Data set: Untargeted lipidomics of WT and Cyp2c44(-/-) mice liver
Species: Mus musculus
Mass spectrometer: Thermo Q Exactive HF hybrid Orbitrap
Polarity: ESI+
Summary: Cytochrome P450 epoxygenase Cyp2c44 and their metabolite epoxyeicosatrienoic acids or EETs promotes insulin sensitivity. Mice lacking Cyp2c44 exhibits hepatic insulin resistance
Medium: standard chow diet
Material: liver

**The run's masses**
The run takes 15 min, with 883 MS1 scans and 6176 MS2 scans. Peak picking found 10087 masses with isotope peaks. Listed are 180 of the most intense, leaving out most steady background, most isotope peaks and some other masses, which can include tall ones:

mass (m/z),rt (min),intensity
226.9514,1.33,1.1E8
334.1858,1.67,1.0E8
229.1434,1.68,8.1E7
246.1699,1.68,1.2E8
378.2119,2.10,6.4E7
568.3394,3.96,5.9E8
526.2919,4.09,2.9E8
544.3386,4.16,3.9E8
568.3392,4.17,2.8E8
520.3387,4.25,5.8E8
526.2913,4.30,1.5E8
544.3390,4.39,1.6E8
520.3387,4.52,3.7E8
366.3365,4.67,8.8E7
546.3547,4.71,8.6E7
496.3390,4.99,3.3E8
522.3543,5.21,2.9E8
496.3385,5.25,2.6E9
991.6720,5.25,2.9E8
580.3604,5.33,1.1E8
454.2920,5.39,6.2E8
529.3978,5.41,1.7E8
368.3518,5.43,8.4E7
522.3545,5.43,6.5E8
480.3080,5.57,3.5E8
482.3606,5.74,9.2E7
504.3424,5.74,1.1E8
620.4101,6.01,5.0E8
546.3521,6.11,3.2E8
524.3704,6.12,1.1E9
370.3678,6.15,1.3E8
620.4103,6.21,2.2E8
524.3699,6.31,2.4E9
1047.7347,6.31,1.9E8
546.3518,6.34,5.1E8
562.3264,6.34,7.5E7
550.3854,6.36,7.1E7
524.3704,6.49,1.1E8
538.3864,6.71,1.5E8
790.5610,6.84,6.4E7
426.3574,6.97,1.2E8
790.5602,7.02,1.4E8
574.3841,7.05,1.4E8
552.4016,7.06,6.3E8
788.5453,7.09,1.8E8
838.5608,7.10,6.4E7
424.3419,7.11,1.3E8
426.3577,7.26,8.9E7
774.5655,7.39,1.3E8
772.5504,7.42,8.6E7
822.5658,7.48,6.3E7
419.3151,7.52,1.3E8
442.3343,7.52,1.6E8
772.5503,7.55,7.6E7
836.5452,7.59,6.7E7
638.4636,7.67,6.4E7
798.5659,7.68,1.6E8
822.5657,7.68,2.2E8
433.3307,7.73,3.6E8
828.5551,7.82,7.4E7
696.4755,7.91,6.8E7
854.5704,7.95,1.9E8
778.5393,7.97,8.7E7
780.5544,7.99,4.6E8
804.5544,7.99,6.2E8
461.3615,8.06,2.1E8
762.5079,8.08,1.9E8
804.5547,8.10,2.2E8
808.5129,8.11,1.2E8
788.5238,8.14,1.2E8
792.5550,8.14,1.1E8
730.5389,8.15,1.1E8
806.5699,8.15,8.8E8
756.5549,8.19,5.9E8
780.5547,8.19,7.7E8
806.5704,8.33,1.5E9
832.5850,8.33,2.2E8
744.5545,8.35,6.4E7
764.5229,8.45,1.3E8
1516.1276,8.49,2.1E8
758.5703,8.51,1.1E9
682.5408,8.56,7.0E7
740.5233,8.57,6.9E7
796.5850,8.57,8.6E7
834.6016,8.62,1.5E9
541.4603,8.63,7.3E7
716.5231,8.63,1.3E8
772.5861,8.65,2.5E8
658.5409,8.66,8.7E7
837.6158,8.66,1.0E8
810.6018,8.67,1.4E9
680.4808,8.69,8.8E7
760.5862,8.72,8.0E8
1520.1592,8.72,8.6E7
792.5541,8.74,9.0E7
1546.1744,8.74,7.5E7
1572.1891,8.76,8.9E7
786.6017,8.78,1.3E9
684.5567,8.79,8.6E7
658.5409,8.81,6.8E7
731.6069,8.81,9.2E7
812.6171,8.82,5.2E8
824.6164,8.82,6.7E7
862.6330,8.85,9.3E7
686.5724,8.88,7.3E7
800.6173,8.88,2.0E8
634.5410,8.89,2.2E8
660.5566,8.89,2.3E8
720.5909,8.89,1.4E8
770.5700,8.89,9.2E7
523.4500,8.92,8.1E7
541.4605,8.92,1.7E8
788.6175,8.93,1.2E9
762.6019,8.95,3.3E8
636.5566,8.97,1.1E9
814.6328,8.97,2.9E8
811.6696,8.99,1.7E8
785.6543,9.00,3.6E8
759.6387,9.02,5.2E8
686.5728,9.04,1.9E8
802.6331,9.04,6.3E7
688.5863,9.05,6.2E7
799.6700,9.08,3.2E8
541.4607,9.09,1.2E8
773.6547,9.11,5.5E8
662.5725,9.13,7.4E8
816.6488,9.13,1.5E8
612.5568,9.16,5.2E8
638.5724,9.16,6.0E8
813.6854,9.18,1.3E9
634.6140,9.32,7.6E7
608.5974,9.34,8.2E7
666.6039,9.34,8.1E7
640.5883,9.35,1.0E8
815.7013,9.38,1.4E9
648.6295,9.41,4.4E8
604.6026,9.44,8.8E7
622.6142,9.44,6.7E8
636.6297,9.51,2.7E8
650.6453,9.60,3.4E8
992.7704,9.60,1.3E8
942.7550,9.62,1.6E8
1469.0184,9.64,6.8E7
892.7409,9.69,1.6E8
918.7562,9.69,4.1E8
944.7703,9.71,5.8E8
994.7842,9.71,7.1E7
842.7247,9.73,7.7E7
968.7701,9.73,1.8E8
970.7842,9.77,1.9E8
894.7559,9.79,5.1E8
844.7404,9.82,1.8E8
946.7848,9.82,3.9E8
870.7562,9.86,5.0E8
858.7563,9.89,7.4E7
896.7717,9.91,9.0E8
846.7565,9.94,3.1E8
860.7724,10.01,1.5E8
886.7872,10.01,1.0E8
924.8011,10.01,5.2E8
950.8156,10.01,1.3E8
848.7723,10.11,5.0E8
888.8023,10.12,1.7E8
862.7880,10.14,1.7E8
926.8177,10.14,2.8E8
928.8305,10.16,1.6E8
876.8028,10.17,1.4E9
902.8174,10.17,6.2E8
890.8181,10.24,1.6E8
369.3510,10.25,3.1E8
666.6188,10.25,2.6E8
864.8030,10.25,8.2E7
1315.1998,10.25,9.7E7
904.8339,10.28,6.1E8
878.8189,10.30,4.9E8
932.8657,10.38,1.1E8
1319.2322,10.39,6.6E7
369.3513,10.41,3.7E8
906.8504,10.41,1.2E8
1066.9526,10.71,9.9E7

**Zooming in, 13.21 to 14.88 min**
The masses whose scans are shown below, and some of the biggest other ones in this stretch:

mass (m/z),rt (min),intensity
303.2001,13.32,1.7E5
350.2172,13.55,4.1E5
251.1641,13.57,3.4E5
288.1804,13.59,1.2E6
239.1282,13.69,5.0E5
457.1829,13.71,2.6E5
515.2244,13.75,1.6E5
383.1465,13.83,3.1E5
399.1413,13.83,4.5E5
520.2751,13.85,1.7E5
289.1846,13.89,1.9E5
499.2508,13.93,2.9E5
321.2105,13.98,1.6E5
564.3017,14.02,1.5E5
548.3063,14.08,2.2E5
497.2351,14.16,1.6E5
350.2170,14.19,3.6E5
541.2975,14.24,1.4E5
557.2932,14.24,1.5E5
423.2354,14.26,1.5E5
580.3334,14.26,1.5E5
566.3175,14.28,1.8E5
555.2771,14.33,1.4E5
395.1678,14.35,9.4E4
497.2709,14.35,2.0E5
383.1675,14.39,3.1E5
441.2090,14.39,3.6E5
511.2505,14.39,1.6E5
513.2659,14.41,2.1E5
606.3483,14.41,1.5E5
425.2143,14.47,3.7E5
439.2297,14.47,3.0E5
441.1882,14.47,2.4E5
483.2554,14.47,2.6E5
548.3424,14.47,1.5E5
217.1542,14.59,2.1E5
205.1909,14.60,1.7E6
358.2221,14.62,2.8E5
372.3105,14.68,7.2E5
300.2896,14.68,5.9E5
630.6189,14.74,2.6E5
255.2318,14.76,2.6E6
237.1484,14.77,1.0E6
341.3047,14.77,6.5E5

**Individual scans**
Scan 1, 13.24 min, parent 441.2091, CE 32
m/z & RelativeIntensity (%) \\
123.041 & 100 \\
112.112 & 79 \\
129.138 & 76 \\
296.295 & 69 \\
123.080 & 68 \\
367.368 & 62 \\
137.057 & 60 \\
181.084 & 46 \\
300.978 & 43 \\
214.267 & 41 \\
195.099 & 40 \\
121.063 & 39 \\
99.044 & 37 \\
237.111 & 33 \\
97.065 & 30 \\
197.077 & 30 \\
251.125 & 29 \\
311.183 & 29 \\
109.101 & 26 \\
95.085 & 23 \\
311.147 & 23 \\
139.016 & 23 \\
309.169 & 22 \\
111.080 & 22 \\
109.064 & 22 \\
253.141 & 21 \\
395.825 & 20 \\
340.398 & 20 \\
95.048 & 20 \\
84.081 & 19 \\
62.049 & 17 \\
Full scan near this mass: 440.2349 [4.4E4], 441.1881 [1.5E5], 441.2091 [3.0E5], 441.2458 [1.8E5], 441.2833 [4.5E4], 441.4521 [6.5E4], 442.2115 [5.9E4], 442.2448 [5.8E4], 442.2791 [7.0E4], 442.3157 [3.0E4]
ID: Low-mass fragments fit 129.138 C7H17N2+, 112.112 C7H14N+, 109.101 C8H13+, 95.085 C7H11+, 84.081 C5H10N+. Commonly read as 84.081 (lysine or pipecolate immonium), though other structures fit. Formula: undetermined. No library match. The spectrum may be mixed.

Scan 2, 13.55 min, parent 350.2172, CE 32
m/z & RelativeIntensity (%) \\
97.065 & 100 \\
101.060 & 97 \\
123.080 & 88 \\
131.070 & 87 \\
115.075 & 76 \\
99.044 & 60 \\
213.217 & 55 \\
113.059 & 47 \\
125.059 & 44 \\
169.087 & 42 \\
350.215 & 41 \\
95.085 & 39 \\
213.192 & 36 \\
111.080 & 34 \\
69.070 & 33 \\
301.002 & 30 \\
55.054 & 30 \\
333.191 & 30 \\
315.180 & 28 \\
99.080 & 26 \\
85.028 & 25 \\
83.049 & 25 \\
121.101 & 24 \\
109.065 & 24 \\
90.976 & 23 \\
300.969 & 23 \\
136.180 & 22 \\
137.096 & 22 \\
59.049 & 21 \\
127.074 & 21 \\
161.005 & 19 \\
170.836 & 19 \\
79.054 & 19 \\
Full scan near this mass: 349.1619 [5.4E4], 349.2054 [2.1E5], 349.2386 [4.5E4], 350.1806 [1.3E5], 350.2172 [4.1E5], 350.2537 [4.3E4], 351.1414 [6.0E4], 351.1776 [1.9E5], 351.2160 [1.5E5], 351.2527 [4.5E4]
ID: Likely formula C16H28O7 ([M+NH4]+, ion C16H32NO7+).
Peak formulas, by exact mass: 55.054 C4H7+; 59.049 C3H7O+; 69.070 C5H9+; 79.054 C6H7+; 83.049 C5H7O+; 85.028 C4H5O2+; 95.085 C7H11+; 97.065 C6H9O+; 99.044 C5H7O2+; 99.080 C6H11O+; 101.060 C5H9O2+; 109.065 C7H9O+; 111.080 C7H11O+; 113.059 C6H9O2+; 115.075 C6H11O2+; 125.059 C7H9O2+; 127.074 C7H11O2+; 131.070 C6H11O3+; 137.096 C9H13O+; 169.087 C9H13O3+; 315.180 C16H27O6+ loss of H2O + NH3; 333.191 C16H29O7+ loss of NH3; 350.215 C16H32NO7+ (precursor)

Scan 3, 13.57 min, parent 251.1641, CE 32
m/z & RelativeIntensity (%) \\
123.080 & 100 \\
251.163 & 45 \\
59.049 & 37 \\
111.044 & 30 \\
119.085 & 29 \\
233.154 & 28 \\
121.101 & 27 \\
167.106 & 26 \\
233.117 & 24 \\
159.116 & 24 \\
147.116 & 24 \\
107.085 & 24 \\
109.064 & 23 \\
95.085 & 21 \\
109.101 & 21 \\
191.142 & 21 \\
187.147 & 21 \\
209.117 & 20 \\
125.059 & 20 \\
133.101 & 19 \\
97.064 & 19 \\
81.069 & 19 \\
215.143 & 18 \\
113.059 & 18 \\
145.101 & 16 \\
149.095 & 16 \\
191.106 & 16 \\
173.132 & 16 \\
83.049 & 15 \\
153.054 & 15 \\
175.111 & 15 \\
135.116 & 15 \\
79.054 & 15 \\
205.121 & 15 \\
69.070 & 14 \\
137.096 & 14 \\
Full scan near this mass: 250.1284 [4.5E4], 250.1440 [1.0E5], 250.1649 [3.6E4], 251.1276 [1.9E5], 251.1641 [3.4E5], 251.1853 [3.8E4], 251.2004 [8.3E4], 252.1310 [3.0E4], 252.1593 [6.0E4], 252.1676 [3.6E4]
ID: Likely formula C15H22O3 ([M+H]+, ion C15H23O3+). The spectrum may be mixed.
Peak formulas, by exact mass: 59.049 C3H7O+; 69.070 C5H9+; 79.054 C6H7+; 81.069 C6H9+; 83.049 C5H7O+; 95.085 C7H11+; 97.064 C6H9O+; 107.085 C8H11+; 109.064 C7H9O+; 109.101 C8H13+; 111.044 C6H7O2+; 113.059 C6H9O2+; 119.085 C9H11+; 125.059 C7H9O2+; 133.101 C10H13+; 135.116 C10H15+; 137.096 C9H13O+; 145.101 C11H13+; 147.116 C11H15+; 149.095 C10H13O+; 153.054 C8H9O3+ loss of C7H14; 159.116 C12H15+ loss of C3H8O3; 167.106 C10H15O2+ loss of C5H8O; 173.132 C13H17+ loss of C2H6O3; 175.111 C12H15O+ loss of C3H8O2; 187.147 C14H19+ loss of CH2O2 + H2O; 191.106 C12H15O2+ loss of C3H8O; 191.142 C13H19O+ loss of C2H4O2; 205.121 C13H17O2+ loss of C2H6O; 209.117 C12H17O3+ loss of C3H6; 215.143 C15H19O+ loss of 2 H2O; 233.154 C15H21O2+ loss of H2O; 251.163 C15H23O3+ (precursor)

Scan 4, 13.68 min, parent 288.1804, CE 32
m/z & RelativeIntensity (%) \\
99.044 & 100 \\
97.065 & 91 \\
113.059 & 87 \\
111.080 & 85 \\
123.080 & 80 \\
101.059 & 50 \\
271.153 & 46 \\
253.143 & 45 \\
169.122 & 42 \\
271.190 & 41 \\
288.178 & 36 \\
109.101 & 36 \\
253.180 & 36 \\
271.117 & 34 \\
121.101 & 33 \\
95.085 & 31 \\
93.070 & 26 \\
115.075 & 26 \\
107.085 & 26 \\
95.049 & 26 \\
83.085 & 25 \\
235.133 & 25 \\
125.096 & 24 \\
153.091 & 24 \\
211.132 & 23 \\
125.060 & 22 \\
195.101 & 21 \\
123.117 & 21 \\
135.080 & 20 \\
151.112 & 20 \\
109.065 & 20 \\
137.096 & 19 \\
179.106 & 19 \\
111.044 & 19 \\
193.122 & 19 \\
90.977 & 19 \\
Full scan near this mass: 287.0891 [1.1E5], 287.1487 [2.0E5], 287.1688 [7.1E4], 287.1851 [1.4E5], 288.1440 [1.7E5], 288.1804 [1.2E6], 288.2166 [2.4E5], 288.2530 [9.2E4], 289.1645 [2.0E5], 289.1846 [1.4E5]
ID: Likely formula C14H22O5 ([M+NH4]+, ion C14H26NO5+).
Peak formulas, by exact mass: 83.085 C6H11+; 93.070 C7H9+; 95.049 C6H7O+; 95.085 C7H11+; 97.065 C6H9O+; 99.044 C5H7O2+; 101.059 C5H9O2+; 107.085 C8H11+; 109.065 C7H9O+; 109.101 C8H13+; 111.044 C6H7O2+; 111.080 C7H11O+; 113.059 C6H9O2+; 115.075 C6H11O2+; 125.060 C7H9O2+; 125.096 C8H13O+; 135.080 C9H11O+; 137.096 C9H13O+; 151.112 C10H15O+; 153.091 C9H13O2+; 169.122 C10H17O2+; 179.106 C11H15O2+; 193.122 C12H17O2+; 195.101 C11H15O3+; 211.132 C12H19O3+ loss of C2H7NO2; 235.133 C14H19O3+ loss of 2 H2O + NH3; 253.143 C14H21O4+ loss of H2O + NH3; 271.153 C14H23O5+ loss of NH3; 288.178 C14H26NO5+ (precursor)

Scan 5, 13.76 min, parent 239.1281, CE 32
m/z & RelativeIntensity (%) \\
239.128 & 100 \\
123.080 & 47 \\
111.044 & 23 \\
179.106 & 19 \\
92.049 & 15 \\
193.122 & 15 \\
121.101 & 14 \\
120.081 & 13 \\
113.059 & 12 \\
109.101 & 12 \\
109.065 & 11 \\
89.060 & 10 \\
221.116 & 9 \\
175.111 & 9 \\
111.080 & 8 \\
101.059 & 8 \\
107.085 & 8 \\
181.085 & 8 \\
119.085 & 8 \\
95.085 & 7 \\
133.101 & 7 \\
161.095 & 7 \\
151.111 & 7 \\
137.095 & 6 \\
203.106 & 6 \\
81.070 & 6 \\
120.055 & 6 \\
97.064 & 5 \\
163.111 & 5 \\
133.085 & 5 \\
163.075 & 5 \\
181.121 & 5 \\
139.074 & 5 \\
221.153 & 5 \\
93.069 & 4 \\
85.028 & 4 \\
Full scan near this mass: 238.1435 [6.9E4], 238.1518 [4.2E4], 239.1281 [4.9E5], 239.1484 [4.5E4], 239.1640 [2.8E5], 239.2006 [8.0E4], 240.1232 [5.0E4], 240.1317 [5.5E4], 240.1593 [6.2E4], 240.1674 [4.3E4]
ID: Formula only (level 4): ion C13H19O4+; adduct uncertain.
Peak formulas, by exact mass: 81.070 C6H9+; 85.028 C4H5O2+; 89.060 C4H9O2+; 93.069 C7H9+; 95.085 C7H11+; 97.064 C6H9O+; 101.059 C5H9O2+; 107.085 C8H11+; 109.065 C7H9O+; 109.101 C8H13+; 111.044 C6H7O2+; 111.080 C7H11O+; 113.059 C6H9O2+; 119.085 C9H11+; 133.085 C6H13O3+; 133.101 C10H13+; 137.095 C9H13O+; 139.074 C8H11O2+; 151.111 C10H15O+ loss of C3H4O3; 161.095 C11H13O+ loss of C2H6O3; 163.075 C10H11O2+ loss of C3H8O2; 163.111 C11H15O+ loss of C2H4O3; 175.111 C12H15O+ loss of CH2O2 + H2O; 179.106 C11H15O2+ loss of C2H4O2; 181.085 C10H13O3+ loss of C3H6O; 181.121 C11H17O2+ loss of C2H2O2; 193.122 C12H17O2+ loss of CH2O2; 203.106 C13H15O2+ loss of 2 H2O; 221.116 C13H17O3+ loss of H2O; 239.128 C13H19O4+ (precursor)

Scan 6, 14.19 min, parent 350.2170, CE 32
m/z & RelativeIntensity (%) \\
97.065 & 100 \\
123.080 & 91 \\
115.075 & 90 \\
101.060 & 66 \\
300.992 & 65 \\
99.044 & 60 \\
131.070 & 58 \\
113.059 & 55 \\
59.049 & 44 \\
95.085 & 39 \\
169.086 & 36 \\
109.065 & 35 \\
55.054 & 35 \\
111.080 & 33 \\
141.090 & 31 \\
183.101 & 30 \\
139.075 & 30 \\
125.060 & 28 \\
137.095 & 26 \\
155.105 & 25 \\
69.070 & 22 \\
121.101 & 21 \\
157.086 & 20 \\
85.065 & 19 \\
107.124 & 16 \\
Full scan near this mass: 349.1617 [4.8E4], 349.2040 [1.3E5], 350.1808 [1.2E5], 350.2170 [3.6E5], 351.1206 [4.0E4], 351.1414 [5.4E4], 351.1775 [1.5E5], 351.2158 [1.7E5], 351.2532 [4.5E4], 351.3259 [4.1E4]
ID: Likely formula C16H28O7 ([M+NH4]+, ion C16H32NO7+).
Peak formulas, by exact mass: 55.054 C4H7+; 59.049 C3H7O+; 69.070 C5H9+; 85.065 C5H9O+; 95.085 C7H11+; 97.065 C6H9O+; 99.044 C5H7O2+; 101.060 C5H9O2+; 109.065 C7H9O+; 111.080 C7H11O+; 113.059 C6H9O2+; 115.075 C6H11O2+; 125.060 C7H9O2+; 131.070 C6H11O3+; 137.095 C9H13O+; 139.075 C8H11O2+; 141.090 C8H13O2+; 155.105 C9H15O2+; 157.086 C8H13O3+; 169.086 C9H13O3+; 183.101 C10H15O3+

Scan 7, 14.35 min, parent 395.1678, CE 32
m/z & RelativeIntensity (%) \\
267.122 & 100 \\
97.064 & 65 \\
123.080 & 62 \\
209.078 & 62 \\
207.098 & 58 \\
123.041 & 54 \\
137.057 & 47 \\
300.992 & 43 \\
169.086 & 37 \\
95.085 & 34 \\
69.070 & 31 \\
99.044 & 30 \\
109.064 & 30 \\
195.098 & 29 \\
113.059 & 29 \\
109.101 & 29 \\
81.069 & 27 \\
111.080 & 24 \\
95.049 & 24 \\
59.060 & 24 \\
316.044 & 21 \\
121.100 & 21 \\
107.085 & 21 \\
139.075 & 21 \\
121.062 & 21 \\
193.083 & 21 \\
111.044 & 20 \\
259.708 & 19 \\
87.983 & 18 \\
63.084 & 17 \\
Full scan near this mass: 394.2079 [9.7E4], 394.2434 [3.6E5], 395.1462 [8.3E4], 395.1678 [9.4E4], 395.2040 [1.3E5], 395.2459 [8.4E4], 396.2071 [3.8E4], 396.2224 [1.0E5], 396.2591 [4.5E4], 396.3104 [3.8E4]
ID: Low-mass fragments fit 111.044 C6H7O2+, 109.101 C8H13+, 107.085 C8H11+, 95.085 C7H11+, 81.069 C6H9+, 69.070 C5H9+, 59.060 C2H7N2+. Ranked ion formulas (unconfirmed): C16H23N6O6+, score 0.20. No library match. The spectrum may be mixed.

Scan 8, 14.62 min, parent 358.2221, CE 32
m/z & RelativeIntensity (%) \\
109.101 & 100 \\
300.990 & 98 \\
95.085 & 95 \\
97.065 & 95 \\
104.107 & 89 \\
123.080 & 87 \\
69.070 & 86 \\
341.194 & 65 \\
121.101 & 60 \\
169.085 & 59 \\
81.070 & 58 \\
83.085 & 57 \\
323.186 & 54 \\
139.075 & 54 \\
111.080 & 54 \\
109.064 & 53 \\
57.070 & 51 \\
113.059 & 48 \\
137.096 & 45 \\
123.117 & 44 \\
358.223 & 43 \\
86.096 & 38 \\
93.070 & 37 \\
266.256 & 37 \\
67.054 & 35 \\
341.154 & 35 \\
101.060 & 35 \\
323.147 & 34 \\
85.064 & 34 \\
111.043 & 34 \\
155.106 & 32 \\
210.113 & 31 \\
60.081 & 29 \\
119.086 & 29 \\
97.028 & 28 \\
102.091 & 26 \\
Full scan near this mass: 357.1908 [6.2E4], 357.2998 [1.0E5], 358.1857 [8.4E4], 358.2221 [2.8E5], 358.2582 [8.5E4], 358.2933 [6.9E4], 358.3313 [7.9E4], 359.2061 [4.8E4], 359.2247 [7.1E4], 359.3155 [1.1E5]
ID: Ion formula C18H32NO6+; adduct and structure open.
Peak formulas, by exact mass: 57.070 C4H9+; 67.054 C5H7+; 69.070 C5H9+; 81.070 C6H9+; 83.085 C6H11+; 85.064 C5H9O+; 93.070 C7H9+; 95.085 C7H11+; 97.028 C5H5O2+; 97.065 C6H9O+; 101.060 C5H9O2+; 109.064 C7H9O+; 109.101 C8H13+; 111.043 C6H7O2+; 111.080 C7H11O+; 113.059 C6H9O2+; 119.086 C9H11+; 137.096 C9H13O+; 139.075 C8H11O2+; 155.106 C9H15O2+; 169.085 C9H13O3+; 210.113 C11H16NO3+; 323.186 C18H27O5+ loss of H2O + NH3; 341.194 C18H29O6+ loss of NH3; 358.223 C18H32NO6+ (precursor)

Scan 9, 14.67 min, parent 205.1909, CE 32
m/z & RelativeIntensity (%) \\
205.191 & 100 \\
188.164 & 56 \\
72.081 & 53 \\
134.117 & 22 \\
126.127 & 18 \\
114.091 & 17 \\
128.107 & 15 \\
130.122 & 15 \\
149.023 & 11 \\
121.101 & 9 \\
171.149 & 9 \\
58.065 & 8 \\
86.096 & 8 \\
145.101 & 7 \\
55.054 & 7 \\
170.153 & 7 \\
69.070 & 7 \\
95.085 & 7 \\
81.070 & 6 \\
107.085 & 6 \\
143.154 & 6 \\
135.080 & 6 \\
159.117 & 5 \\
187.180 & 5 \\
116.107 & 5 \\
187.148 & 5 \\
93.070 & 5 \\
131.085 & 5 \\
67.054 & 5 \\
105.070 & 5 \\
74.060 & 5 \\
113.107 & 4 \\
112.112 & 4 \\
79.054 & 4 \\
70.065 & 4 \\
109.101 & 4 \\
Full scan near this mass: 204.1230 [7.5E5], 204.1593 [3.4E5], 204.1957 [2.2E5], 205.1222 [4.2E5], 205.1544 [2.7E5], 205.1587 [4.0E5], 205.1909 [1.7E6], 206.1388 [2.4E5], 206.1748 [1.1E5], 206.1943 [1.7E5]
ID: Likely formula C10H24N2O2 ([M+H]+, ion C10H25N2O2+). Likely class: Organonitrogen compounds.
Peak formulas, by exact mass: 55.054 C4H7+; 58.065 C3H8N+; 67.054 C5H7+; 69.070 C5H9+; 70.065 C4H8N+; 72.081 C4H10N+; 74.060 C3H8NO+; 79.054 C6H7+; 81.070 C6H9+; 86.096 C5H12N+; 93.070 C7H9+; 95.085 C7H11+; 105.070 C8H9+; 107.085 C8H11+; 109.101 C8H13+; 112.112 C7H14N+; 116.107 C6H14NO+ loss of C4H11NO; 126.127 C8H16N+; 128.107 C7H14NO+; 130.122 C7H16NO+ loss of C3H9NO; 134.117 C6H16NO2+ loss of C4H9N; 143.154 C8H19N2+ loss of C2H6O2; 170.153 C10H20NO+ loss of H2O + NH3; 171.149 C9H19N2O+; 187.180 C10H23N2O+ loss of H2O; 188.164 C10H22NO2+ loss of NH3; 205.191 C10H25N2O2+ (precursor)

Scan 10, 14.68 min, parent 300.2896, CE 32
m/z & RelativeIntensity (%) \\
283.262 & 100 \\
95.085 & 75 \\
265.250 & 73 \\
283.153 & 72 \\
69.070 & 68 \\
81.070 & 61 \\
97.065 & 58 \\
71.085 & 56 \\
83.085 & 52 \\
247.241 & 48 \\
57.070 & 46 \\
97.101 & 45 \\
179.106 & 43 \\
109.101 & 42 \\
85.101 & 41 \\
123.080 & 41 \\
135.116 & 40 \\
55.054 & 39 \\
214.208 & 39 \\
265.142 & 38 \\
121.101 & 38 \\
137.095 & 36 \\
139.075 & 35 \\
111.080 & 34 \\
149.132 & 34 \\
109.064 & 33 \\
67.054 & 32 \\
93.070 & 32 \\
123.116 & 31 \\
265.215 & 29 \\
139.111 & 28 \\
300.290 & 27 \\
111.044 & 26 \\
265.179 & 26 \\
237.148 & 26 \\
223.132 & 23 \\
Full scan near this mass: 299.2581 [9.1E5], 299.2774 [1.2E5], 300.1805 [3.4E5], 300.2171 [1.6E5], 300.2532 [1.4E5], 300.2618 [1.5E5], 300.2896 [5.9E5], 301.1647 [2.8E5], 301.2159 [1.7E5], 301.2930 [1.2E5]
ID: Ion formula C18H38NO2+; adduct and structure open.
Peak formulas, by exact mass: 55.054 C4H7+; 57.070 C4H9+; 67.054 C5H7+; 69.070 C5H9+; 71.085 C5H11+; 81.070 C6H9+; 83.085 C6H11+; 85.101 C6H13+; 93.070 C7H9+; 95.085 C7H11+; 97.065 C6H9O+; 97.101 C7H13+; 109.064 C7H9O+; 109.101 C8H13+; 111.080 C7H11O+; 135.116 C10H15+; 137.095 C9H13O+; 139.111 C9H15O+; 149.132 C11H17+; 247.241 C18H31+ loss of 2 H2O + NH3; 283.262 C18H35O2+ loss of NH3; 300.290 C18H38NO2+ (precursor)

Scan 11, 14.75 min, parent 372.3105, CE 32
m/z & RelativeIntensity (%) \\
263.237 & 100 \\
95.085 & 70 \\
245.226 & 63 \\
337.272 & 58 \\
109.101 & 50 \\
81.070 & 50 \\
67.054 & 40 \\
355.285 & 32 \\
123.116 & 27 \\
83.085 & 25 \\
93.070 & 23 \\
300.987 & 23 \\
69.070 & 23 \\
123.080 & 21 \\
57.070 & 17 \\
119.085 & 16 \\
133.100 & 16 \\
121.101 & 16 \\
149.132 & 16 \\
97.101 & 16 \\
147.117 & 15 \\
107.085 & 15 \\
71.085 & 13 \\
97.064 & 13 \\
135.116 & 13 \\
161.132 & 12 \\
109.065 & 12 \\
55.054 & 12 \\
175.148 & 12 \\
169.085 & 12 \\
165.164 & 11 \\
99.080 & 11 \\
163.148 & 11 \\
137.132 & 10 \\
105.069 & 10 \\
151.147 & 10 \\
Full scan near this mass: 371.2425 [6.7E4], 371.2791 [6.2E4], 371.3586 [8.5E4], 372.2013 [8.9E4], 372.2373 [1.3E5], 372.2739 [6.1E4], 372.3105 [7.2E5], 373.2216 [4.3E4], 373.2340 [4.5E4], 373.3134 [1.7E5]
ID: Tentative: MG 18:2 (C21H38O4, [M+NH4]+). Compound class: monoacylglycerol.
Peak formulas, by exact mass: 71.085 C5H11+; 81.070 C6H9+; 83.085 C6H11+; 93.070 C7H9+; 95.085 C7H11+; 97.064 C6H9O+; 97.101 C7H13+; 99.080 C6H11O+; 105.069 C8H9+; 107.085 C8H11+; 109.101 C8H13+; 119.085 C9H11+; 133.100 C10H13+; 135.116 C10H15+; 137.132 C10H17+; 147.117 C11H15+; 149.132 C11H17+; 151.147 C11H19+; 161.132 C12H17+; 163.148 C12H19+; 165.164 C12H21+; 175.148 C13H19+; 245.226 C18H29+; 263.237 C18H31O+; 337.272 C21H37O3+ loss of H2O + NH3

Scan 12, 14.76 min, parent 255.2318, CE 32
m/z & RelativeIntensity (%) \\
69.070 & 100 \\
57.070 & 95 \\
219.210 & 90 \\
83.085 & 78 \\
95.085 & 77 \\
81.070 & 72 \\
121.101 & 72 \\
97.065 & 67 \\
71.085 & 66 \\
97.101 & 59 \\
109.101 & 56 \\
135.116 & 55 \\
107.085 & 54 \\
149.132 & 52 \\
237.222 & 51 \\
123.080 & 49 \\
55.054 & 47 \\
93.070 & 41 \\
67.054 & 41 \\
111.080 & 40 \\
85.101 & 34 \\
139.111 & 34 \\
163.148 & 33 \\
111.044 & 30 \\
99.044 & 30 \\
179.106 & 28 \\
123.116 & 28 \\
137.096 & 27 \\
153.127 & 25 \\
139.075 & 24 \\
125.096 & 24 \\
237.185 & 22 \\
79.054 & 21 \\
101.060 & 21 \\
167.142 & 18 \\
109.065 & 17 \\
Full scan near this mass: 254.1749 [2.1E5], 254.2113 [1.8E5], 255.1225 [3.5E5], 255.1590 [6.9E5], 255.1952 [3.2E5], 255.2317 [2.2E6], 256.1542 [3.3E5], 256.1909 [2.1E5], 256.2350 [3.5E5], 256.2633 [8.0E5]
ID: Ion formula C16H31O2+; adduct and structure open. Likely class: Fatty Acyls.
Peak formulas, by exact mass: 55.054 C4H7+; 57.070 C4H9+; 67.054 C5H7+; 69.070 C5H9+; 71.085 C5H11+; 79.054 C6H7+; 81.070 C6H9+; 83.085 C6H11+; 85.101 C6H13+; 93.070 C7H9+; 95.085 C7H11+; 97.065 C6H9O+; 97.101 C7H13+; 99.044 C5H7O2+; 101.060 C5H9O2+; 107.085 C8H11+; 109.065 C7H9O+; 109.101 C8H13+; 111.080 C7H11O+; 125.096 C8H13O+; 135.116 C10H15+; 137.096 C9H13O+; 139.111 C9H15O+; 153.127 C10H17O+; 167.142 C11H19O+ loss of C5H12O; 219.210 C16H27+ loss of 2 H2O; 237.222 C16H29O+ loss of H2O

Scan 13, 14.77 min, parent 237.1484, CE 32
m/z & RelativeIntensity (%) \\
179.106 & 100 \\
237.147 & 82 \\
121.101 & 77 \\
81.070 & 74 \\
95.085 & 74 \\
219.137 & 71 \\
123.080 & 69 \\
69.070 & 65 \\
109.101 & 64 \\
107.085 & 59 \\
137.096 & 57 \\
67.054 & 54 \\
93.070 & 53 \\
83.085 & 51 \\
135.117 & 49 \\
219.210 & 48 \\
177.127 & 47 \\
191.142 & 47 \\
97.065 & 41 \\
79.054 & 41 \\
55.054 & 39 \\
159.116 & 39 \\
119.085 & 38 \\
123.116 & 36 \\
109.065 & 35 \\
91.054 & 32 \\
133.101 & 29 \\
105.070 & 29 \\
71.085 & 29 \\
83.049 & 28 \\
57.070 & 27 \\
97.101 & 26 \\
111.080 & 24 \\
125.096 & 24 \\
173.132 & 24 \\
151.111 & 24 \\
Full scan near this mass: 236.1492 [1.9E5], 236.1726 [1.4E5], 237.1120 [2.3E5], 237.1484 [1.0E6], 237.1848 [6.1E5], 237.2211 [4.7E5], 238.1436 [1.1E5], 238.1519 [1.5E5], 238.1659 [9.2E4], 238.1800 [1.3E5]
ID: Ion formula C14H21O3+; adduct and structure open.
Peak formulas, by exact mass: 55.054 C4H7+; 57.070 C4H9+; 67.054 C5H7+; 69.070 C5H9+; 71.085 C5H11+; 79.054 C6H7+; 81.070 C6H9+; 83.049 C5H7O+; 83.085 C6H11+; 91.054 C7H7+; 93.070 C7H9+; 95.085 C7H11+; 97.065 C6H9O+; 97.101 C7H13+; 105.070 C8H9+; 107.085 C8H11+; 109.065 C7H9O+; 109.101 C8H13+; 111.080 C7H11O+; 119.085 C9H11+; 125.096 C8H13O+; 133.101 C10H13+; 135.117 C10H15+; 137.096 C9H13O+; 151.111 C10H15O+ loss of C4H6O2; 159.116 C12H15+ loss of C2H6O3; 173.132 C13H17+ loss of CH2O2 + H2O; 177.127 C12H17O+ loss of C2H4O2; 179.106 C11H15O2+ loss of C3H6O; 191.142 C13H19O+ loss of CH2O2; 219.137 C14H19O2+ loss of H2O; 237.147 C14H21O3+ (precursor)

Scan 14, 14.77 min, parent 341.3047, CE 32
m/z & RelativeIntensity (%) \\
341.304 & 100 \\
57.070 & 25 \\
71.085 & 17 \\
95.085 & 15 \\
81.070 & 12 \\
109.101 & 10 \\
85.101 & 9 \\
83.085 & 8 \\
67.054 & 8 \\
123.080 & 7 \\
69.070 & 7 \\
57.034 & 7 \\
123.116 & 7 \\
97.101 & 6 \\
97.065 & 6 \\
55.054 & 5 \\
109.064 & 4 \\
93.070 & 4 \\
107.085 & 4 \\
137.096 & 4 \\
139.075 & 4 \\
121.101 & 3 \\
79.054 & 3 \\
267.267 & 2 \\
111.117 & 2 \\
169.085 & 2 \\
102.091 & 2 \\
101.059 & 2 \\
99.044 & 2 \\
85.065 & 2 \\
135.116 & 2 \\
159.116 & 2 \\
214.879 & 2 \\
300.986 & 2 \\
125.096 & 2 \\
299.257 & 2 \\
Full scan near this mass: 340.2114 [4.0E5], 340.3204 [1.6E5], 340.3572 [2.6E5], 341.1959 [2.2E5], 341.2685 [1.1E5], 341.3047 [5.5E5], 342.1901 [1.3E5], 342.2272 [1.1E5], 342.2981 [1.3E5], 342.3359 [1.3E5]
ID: Ion formula C21H41O3+; adduct and structure open. Likely class: Glycerolipids. Possibly formed in the source.
Peak formulas, by exact mass: 55.054 C4H7+; 57.034 C3H5O+; 57.070 C4H9+; 67.054 C5H7+; 69.070 C5H9+; 71.085 C5H11+; 79.054 C6H7+; 81.070 C6H9+; 83.085 C6H11+; 85.065 C5H9O+; 85.101 C6H13+; 93.070 C7H9+; 95.085 C7H11+; 97.065 C6H9O+; 97.101 C7H13+; 99.044 C5H7O2+; 101.059 C5H9O2+; 107.085 C8H11+; 109.064 C7H9O+; 109.101 C8H13+; 111.117 C8H15+; 125.096 C8H13O+; 135.116 C10H15+; 137.096 C9H13O+; 139.075 C8H11O2+; 159.116 C12H15+; 267.267 C18H35O+ loss of C3H6O2; 299.257 C18H35O3+ loss of C3H6; 341.304 C21H41O3+ (precursor)

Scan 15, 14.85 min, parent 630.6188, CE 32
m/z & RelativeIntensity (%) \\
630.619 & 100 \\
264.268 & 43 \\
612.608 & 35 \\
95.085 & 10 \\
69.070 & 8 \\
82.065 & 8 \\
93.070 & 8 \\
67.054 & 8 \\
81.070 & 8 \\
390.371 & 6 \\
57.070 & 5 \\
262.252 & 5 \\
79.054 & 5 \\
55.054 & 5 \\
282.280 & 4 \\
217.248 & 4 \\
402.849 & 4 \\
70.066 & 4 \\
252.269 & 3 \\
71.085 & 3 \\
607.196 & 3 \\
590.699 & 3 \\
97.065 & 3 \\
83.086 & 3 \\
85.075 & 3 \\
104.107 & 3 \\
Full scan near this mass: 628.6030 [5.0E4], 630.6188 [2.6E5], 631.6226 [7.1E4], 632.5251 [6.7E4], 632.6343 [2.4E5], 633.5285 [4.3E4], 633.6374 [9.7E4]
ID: [M+H-H2O]+ of Cer 18:1;O2/24:1, C42H81NO3 (rule-based lipid annotation). Double-bond positions are not determined.
Peak formulas, by exact mass: 55.054 C4H7+; 57.070 C4H9+; 67.054 C5H7+; 69.070 C5H9+; 70.066 C4H8N+; 71.085 C5H11+; 79.054 C6H7+; 81.070 C6H9+; 82.065 C5H8N+; 83.086 C6H11+; 93.070 C7H9+; 95.085 C7H11+; 97.065 C6H9O+; 252.269 C17H34N+; 262.252 C18H32N+; 264.268 C18H34N+; 282.280 C18H36NO+; 390.371 C26H48NO+; 612.608 C42H78NO+ loss of H2O; 630.619 C42H80NO2+ (precursor)

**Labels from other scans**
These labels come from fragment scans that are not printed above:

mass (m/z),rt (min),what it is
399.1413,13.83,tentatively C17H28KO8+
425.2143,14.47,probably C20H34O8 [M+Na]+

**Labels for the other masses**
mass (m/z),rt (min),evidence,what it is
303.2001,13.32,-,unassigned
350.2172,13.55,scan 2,probably C16H28O7 [M+NH4]+
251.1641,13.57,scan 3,probably C15H22O3 [M+H]+ (the spectrum may be mixed)
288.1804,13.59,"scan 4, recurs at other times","probably C14H22O5 [M+NH4]+ (perhaps background, or a peak's tail)"
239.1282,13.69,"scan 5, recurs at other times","C13H19O4+ (perhaps background, or a peak's tail)"
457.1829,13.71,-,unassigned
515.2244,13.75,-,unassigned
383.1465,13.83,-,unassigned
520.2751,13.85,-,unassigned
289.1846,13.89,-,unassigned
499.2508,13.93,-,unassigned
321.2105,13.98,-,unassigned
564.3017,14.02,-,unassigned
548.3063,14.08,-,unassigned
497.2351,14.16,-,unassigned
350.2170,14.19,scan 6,probably C16H28O7 [M+NH4]+
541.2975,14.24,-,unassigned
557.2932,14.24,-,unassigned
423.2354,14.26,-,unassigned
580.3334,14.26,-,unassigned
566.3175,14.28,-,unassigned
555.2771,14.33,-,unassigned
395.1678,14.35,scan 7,unassigned
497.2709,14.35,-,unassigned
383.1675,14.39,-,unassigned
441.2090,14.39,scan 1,unassigned
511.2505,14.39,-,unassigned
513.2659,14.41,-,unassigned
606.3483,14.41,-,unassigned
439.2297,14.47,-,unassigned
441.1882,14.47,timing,probably [M+K]+ of the molecule that gives 425.2143 (C20H34O8)
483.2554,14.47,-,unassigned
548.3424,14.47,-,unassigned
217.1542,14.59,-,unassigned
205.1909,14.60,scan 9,probably C10H24N2O2 [M+H]+
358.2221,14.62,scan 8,C18H32NO6+
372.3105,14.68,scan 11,"tentatively MG 18:2 or an isomer, C21H38O4 [M+NH4]+"
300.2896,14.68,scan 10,C18H38NO2+
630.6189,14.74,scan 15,"Cer 18:1;O2/24:1, C42H81NO3 [M+H-H2O]+"
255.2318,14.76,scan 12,C16H31O2+
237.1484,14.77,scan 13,C14H21O3+
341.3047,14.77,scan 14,C21H41O3+

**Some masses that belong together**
- At 14.47 min, 2 masses probably come from one molecule, C20H34O8: 425.2143 [M+Na]+ and 441.1882 [M+K]+.